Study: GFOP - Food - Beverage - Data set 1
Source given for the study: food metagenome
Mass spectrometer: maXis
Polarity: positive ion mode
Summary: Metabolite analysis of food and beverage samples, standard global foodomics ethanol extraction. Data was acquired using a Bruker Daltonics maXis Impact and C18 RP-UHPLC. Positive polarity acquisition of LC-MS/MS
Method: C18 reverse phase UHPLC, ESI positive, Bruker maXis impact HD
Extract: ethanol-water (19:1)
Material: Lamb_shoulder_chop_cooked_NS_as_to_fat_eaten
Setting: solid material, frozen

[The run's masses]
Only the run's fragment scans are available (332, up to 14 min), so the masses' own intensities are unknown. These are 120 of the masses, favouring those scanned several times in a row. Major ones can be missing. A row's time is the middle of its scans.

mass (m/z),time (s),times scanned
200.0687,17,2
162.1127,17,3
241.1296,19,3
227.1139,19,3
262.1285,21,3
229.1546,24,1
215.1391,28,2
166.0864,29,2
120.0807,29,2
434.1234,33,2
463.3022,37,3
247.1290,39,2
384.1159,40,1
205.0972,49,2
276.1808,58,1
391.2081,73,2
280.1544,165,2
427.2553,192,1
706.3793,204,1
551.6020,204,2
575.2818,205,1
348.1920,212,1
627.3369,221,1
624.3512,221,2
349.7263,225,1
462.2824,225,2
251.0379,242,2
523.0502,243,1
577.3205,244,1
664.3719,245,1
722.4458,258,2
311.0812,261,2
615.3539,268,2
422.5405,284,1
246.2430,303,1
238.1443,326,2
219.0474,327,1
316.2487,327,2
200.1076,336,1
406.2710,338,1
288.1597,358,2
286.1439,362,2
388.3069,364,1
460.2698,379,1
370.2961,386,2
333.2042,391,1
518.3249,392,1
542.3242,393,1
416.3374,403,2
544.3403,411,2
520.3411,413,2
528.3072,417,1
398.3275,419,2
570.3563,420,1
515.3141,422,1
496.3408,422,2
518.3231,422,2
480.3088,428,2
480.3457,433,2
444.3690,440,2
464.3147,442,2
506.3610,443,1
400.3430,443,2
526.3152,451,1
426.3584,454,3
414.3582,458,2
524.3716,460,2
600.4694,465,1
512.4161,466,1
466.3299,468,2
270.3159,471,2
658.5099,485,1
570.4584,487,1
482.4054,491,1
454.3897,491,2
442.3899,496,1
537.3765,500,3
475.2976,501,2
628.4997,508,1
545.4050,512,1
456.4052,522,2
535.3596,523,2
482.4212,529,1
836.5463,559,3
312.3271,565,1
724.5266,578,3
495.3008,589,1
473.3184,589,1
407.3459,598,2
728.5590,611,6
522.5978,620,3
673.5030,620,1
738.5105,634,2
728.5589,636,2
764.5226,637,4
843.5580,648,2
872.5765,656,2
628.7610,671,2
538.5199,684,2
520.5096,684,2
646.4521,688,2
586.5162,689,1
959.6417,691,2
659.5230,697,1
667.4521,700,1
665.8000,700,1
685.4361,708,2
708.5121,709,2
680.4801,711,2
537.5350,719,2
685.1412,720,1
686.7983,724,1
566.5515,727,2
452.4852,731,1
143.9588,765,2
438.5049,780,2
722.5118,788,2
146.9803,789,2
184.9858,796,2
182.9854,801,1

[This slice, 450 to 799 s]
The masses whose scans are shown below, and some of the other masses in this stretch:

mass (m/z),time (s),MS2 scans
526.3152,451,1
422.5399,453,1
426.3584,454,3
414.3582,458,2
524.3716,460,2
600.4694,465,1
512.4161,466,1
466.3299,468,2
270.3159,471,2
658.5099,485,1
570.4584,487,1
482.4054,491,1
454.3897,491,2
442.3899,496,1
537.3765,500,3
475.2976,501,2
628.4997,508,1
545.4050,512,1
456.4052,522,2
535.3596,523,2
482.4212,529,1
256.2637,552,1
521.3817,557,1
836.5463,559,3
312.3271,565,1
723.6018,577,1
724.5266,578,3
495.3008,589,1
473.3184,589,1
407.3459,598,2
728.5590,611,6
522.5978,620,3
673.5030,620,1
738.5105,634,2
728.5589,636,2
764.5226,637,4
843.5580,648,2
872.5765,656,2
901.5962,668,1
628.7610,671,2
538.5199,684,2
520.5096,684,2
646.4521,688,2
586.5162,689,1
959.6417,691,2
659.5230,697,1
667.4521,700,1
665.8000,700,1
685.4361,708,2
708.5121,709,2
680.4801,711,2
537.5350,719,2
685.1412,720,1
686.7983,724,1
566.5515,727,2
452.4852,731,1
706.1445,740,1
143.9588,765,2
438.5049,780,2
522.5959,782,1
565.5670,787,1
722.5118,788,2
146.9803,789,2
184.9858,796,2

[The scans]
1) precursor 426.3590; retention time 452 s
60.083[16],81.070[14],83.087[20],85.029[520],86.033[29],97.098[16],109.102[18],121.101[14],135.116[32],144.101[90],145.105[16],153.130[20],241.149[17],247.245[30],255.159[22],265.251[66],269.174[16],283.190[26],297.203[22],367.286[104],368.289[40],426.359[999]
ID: Losses from the precursor: C3H9N to 367.286. Composition C25H48NO4+; not identified further. Confidence 0.98. Likely class: Fatty Acyls. This scan alone may not settle the call.

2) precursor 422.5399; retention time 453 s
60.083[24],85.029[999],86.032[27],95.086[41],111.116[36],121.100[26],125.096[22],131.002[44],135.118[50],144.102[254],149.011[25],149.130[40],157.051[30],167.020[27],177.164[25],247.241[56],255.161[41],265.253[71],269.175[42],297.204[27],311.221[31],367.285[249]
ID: By mass alone: 144.102 C7H14NO2+, 85.029 C4H5O2+.

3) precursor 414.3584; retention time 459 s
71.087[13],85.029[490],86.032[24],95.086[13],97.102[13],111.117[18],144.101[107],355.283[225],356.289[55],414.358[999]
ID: [M+H]+ of CAR 17:0, C24H47NO4 (rule-based lipid annotation).

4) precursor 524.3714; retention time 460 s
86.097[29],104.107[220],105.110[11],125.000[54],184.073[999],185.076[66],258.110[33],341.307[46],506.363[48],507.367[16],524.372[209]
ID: lysophosphatidylcholine; LPC 18:0; C26H54NO7P; [M+H]+.

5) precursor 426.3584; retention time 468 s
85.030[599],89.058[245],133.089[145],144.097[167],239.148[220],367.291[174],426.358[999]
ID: Composition C25H48NO4+; not identified further. This scan alone may not settle the call. Much of the strong signal is not assigned to this ion.

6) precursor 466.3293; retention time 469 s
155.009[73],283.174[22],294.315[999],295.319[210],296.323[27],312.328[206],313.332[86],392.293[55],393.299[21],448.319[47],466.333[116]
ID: The precursor loses C3H6O2 (methyl acetate or propionic acid) to 392.293. C23H48NO6P, seen as [M+H]+: LPE O-18:1. The chain is known only by its carbons and double bonds.

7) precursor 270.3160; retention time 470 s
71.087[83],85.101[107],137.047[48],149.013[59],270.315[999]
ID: Composition C18H40N+; not identified further.

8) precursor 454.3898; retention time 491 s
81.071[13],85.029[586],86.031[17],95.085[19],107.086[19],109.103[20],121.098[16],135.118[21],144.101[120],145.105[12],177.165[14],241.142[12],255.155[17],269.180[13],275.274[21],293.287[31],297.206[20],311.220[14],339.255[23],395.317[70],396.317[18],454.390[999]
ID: Fragments: 395.317 C24H43O4+, 85.029 C4H5O2+. Fragments are those of a acylcarnitine. Mass fits CAR 20:1, C27H51NO4, as [M+H]+. The chain is known only by its carbons and double bonds.

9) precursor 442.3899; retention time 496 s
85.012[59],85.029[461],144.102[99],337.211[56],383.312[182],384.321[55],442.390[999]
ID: Tentatively the lipid CAR 19:0 (C26H51NO4, [M+H]+). This scan alone may not settle the call. Confidence 0.60.

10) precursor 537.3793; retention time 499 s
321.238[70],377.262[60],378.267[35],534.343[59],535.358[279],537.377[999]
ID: Tentative composition C31H53O7+.

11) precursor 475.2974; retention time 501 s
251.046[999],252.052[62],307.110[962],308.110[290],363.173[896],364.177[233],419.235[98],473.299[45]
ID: Fragment formulas: 419.235 C24H36O4P+, 363.173 C20H28O4P+, 307.110 C16H20O4P+. Likely formula C28H43O4P ([M+H]+, ion C28H44O4P+). Confidence 0.90. Likely class: Organic phosphoric acids and derivatives.

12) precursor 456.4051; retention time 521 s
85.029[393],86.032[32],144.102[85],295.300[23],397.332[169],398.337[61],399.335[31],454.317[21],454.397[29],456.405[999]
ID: Fragments: 397.332 C24H45O4+, 295.300 C20H39O+, 144.102 C7H14NO2+, 85.029 C4H5O2+. [M+H]+ of CAR 20:0, C27H53NO4 (rule-based lipid annotation). The spectrum gives chain length, not branching or attachment site.

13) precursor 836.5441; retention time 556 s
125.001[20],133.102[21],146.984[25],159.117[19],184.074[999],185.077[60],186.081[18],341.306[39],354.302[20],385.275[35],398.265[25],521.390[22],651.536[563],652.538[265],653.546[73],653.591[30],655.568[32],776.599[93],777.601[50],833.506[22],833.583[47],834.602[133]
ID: Likely formula C46H78NO10P ([M+H]+, ion C46H79NO10P+). Confidence 0.96. Likely class: Glycerophospholipids.

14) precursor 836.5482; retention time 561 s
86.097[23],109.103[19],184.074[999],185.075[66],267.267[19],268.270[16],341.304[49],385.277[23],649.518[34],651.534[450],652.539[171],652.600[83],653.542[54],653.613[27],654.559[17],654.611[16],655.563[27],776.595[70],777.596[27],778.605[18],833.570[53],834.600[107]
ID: PS 40:6, C46H78NO10P, [M+H]+; phosphatidylserine by its class-specific fragments.

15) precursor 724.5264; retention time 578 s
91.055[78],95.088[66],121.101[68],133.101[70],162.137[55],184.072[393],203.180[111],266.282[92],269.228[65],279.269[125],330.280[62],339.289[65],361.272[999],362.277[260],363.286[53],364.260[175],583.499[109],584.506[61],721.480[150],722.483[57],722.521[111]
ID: Fragment formulas: 279.269 C19H35O+, 203.180 C15H23+, 91.055 C7H7+. Composition C41H75NO7P+; not identified further.

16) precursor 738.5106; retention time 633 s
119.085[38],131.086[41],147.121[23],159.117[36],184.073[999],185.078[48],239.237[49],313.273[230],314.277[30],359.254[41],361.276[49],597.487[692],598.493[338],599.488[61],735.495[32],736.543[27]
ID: Assigned ions: 313.273 C19H37O3+, 239.237 C16H31O+, 184.073 C5H15NO4P+, 131.086 C10H11+. Composition C41H73NO8P+; not identified further. Confidence 0.99.

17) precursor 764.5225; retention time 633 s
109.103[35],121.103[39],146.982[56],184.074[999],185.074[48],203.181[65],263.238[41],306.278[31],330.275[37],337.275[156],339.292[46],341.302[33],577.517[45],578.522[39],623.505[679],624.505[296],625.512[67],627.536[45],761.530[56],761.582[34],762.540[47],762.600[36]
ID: Assigned ions: 623.505 C41H67O4+, 184.074 C5H15NO4P+. Composition C43H75NO8P+; not identified further. Confidence 0.99.

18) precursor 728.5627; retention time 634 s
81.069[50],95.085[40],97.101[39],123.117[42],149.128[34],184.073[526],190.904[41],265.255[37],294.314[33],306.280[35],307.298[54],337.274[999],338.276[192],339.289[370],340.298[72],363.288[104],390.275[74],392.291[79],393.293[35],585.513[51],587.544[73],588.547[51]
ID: Peaks explained: 339.289 C21H39O3+, 337.274 C21H37O3+, 184.073 C5H15NO4P+. Composition C41H79NO7P+; not identified further. Confidence 0.94.

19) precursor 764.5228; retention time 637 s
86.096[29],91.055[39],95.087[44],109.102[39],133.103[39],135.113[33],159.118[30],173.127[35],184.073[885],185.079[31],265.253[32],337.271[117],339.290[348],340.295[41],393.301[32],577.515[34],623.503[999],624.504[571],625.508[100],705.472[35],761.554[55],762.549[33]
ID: Losses from the precursor: C2H8NO4P to 623.503. Peaks explained: 339.290 C21H39O3+, 184.073 C5H15NO4P+. Composition C43H75NO8P+; not identified further. Confidence 0.99.

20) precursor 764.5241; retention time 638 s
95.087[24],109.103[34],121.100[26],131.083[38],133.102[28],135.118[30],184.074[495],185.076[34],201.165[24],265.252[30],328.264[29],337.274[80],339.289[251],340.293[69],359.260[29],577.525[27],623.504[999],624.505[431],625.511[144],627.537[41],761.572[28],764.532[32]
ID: Assigned ions: 339.289 C21H39O3+, 337.274 C21H37O3+, 184.074 C5H15NO4P+. Composition C43H75NO8P+; not identified further. Confidence 0.99.

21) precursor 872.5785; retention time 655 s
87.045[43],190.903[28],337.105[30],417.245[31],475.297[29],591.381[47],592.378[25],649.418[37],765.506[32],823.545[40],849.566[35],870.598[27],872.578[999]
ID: Tentative composition C50H83NO9P+. This scan alone may not settle the call.

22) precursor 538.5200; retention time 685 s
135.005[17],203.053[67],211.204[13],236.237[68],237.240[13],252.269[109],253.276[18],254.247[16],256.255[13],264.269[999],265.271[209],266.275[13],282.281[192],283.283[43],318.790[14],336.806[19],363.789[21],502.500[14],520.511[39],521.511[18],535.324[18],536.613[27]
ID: Fragment formulas: 264.269 C18H34N+, 252.269 C17H34N+, 236.237 C16H30N+. The fragments point to ceramide: Cer 18:1;O2/16:0, C34H67NO3, [M+H]+.

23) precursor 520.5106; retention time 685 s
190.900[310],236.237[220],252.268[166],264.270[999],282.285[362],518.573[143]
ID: Appears at about the same time as scan 22, and the two masses fit one molecule, C34H67NO3, as [M+H]+ there and [M+H-H2O]+ here. Fragment formulas: 264.270 C18H34N+, 252.268 C17H34N+, 236.237 C16H30N+. Fragments are those of a ceramide. Mass fits Cer 18:1;O2/16:0, C34H67NO3, as [M+H-H2O]+.

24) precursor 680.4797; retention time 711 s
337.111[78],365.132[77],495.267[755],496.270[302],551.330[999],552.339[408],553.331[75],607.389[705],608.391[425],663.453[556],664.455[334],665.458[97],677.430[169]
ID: Losses from the precursor: NH3 to 663.453. Peaks explained: 607.389 C38H56O4P+, 551.330 C34H48O4P+, 495.267 C30H40O4P+. [M+NH4]+ of C42H63O4P, probably Tris(2,4-di-tert-butylphenyl)phosphate, CC(C)(C)c1ccc(OP(=O)(Oc2ccc(C(C)(C)C)cc2C(C)(C)C)Oc2ccc(C(C)(C)C)cc2C(C)(C)C)c(C(C)(C)C)c1. Confidence 0.74.
Structure candidates for C42H63O4P [M+NH4]+, most likely first:
  0.74 Tris(2,4-di-tert-butylphenyl)phosphate, CC(C)(C)c1ccc(OP(=O)(Oc2ccc(C(C)(C)C)cc2C(C)(C)C)Oc2ccc(C(C)(C)C)cc2C(C)(C)C)c(C(C)(C)C)c1
  0.26 none of these

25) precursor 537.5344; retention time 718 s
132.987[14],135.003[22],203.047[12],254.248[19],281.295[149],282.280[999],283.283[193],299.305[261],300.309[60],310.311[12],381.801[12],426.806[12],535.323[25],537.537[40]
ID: Peaks explained: 299.305 C18H39N2O+, 282.280 C18H36NO+. Tentatively N-[2-(hexadecanoylamino)ethyl]hexadecanamide, CCCCCCCCCCCCCCCC(=O)NCCNC(=O)CCCCCCCCCCCCCCC or a related isomer (C34H68N2O2, [M+H]+). Confidence 0.68.

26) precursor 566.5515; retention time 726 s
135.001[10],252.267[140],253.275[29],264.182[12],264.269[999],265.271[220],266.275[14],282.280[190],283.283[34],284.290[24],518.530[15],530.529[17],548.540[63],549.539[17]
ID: Assigned ions: 282.280 C18H36NO+, 264.269 C18H34N+. ceramide; Cer 18:1;O2/18:0; C36H71NO3; [M+H]+. Double-bond positions are not determined.

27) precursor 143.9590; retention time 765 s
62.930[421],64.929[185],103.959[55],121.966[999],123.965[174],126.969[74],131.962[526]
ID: Reads as inorganic or metal-containing ion. Confidence 0.80.

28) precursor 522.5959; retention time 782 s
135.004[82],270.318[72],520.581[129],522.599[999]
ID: Composition C36H76N+; not identified further. This scan alone may not settle the call.

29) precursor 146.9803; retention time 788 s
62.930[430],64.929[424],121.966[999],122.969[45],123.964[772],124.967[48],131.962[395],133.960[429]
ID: Reads as inorganic or metal-containing ion. Confidence 0.80.

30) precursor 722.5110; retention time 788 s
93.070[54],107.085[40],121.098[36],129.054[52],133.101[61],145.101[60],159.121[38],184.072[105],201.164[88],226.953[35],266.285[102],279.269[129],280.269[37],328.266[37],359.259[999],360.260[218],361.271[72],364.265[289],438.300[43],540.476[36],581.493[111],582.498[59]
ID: Peaks explained: 364.265 C25H34NO+, 359.259 C23H35O3+. Composition C41H73NO7P+; not identified further. Confidence 1.00.

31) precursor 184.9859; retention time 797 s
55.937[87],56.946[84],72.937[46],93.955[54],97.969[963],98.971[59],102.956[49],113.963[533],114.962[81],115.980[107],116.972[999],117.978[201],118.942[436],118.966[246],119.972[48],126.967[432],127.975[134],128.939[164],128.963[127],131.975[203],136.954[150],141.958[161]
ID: Reads as inorganic or metal-containing ion. Confidence 0.80.

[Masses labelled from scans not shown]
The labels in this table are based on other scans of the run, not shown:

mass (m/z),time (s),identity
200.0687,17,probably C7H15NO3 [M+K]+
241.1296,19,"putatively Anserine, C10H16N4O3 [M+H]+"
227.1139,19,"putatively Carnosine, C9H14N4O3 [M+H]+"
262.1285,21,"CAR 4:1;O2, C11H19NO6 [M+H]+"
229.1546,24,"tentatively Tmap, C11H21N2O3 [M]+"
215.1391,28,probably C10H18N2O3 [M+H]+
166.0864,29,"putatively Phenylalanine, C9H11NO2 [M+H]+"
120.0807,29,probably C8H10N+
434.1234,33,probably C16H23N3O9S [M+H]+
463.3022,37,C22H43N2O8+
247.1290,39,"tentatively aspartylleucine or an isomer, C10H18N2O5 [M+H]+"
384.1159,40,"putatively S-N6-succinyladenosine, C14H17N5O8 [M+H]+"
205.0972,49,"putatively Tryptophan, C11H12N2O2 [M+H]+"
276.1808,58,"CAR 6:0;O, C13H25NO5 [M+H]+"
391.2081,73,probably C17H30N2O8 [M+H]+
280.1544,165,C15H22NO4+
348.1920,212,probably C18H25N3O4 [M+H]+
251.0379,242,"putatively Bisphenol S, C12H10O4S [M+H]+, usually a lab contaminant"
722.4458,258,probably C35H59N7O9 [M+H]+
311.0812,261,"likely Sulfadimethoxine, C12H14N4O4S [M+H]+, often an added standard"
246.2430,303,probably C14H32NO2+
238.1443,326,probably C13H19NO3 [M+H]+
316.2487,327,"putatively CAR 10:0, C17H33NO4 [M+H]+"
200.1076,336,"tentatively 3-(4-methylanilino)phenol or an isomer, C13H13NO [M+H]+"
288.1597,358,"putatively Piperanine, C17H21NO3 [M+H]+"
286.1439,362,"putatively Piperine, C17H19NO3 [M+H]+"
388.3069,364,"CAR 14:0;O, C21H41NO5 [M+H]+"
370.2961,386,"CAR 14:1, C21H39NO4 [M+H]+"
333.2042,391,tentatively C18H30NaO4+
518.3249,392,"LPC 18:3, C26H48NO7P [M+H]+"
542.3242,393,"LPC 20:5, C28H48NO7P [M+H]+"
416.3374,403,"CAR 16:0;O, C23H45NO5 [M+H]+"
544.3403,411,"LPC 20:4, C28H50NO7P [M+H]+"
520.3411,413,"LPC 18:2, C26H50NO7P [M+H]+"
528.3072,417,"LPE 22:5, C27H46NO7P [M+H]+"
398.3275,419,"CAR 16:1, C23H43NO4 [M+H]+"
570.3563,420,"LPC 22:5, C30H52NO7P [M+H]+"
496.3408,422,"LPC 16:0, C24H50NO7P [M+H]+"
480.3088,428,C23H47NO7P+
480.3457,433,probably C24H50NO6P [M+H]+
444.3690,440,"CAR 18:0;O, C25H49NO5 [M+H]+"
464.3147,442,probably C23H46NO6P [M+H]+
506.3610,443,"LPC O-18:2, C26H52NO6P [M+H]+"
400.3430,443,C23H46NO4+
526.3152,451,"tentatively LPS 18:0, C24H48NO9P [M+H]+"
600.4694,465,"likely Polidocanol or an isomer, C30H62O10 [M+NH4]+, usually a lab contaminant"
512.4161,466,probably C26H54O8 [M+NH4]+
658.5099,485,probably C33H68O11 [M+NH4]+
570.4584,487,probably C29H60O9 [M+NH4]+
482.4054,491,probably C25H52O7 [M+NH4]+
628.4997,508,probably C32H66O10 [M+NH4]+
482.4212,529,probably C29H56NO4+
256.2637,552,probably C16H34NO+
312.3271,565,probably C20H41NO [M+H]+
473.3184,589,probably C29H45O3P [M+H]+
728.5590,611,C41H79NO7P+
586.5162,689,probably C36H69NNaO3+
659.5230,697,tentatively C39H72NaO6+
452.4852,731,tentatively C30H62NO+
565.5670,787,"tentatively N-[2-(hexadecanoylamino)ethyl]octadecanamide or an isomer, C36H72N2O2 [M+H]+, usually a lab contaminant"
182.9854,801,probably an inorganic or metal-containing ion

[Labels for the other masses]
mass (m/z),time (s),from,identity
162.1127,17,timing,probably [M+H]+ of the molecule that gives 200.0687 (C7H15NO3)
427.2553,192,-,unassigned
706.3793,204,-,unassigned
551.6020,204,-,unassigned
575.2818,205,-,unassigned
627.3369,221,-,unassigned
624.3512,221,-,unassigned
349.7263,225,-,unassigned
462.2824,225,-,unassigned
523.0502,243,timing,"probably [2M+Na]+ of the molecule that gives 251.0379 (putatively Bisphenol S), usually a lab contaminant"
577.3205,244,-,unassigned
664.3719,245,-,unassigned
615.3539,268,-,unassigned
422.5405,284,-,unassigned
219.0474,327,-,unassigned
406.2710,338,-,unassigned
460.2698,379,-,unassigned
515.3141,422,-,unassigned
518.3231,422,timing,probably [M+Na]+ of the molecule that gives 496.3408 (LPC 16:0)
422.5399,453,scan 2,unassigned
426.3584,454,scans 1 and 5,probably C25H48NO4+
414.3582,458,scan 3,"CAR 17:0, C24H47NO4 [M+H]+"
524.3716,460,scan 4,"LPC 18:0, C26H54NO7P [M+H]+"
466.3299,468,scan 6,"putatively LPE O-18:1, C23H48NO6P [M+H]+"
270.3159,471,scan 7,probably C18H40N+
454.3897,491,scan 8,"CAR 20:1, C27H51NO4 [M+H]+"
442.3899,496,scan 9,"tentatively CAR 19:0, C26H51NO4 [M+H]+"
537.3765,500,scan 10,tentatively C31H53O7+
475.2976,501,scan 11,probably C28H43O4P [M+H]+
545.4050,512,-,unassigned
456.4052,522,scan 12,"CAR 20:0, C27H53NO4 [M+H]+"
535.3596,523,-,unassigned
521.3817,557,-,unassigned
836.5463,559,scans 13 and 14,"PS 40:6, C46H78NO10P [M+H]+"
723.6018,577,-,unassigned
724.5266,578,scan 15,probably C41H75NO7P+
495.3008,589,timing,probably [M+Na]+ of the molecule that gives 473.3184 (C29H45O3P)
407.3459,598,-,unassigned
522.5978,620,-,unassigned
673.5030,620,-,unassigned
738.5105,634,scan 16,C41H73NO8P+
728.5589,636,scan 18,C41H79NO7P+
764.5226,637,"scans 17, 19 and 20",C43H75NO8P+
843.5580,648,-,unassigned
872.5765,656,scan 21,tentatively C50H83NO9P+
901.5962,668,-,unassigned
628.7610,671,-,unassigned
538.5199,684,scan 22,"Cer 18:1;O2/16:0, C34H67NO3 [M+H]+"
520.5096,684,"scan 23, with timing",probably [M+H-H2O]+ of the molecule that gives 538.5199 (Cer 18:1;O2/16:0)
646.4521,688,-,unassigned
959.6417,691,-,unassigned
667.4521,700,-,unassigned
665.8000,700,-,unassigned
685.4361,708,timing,"probably [M+Na]+ of the molecule that gives 680.4801 (likely Tris(2,4-di-tert-butylphenyl)phosphate), usually a lab contaminant"
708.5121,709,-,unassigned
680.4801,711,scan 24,"likely Tris(2,4-di-tert-butylphenyl)phosphate, C42H63O4P [M+NH4]+, usually a lab contaminant"
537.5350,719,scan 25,"tentatively N-[2-(hexadecanoylamino)ethyl]hexadecanamide or an isomer, C34H68N2O2 [M+H]+, usually a lab contaminant"
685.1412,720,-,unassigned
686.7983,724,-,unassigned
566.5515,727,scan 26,"Cer 18:1;O2/18:0, C36H71NO3 [M+H]+"
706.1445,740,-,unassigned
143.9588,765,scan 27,probably an inorganic or metal-containing ion
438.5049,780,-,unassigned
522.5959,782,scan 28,probably C36H76N+
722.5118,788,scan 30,C41H73NO7P+
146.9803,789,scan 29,probably an inorganic or metal-containing ion
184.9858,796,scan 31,probably an inorganic or metal-containing ion

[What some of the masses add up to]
- At 17 s, 2 masses probably come from one molecule, C7H15NO3: 200.0687 [M+K]+ and 162.1127 [M+H]+.
- At 242 s, 2 masses probably come from one molecule, putatively Bisphenol S (C12H10O4S), usually a lab contaminant: 251.0379 [M+H]+ and 523.0502 [2M+Na]+.
- At 422 s, 2 masses probably come from one molecule, LPC 16:0 (C24H50NO7P): 496.3408 [M+H]+ and 518.3231 [M+Na]+.
- At 589 s, 2 masses probably come from one molecule, C29H45O3P: 473.3184 [M+H]+ and 495.3008 [M+Na]+.
- At 684 s, 2 masses probably come from one molecule, Cer 18:1;O2/16:0 (C34H67NO3): 538.5199 [M+H]+ and 520.5096 [M+H-H2O]+.
- At 711 s, 2 masses probably come from one molecule, likely Tris(2,4-di-tert-butylphenyl)phosphate (C42H63O4P), usually a lab contaminant: 680.4801 [M+NH4]+ and 685.4361 [M+Na]+.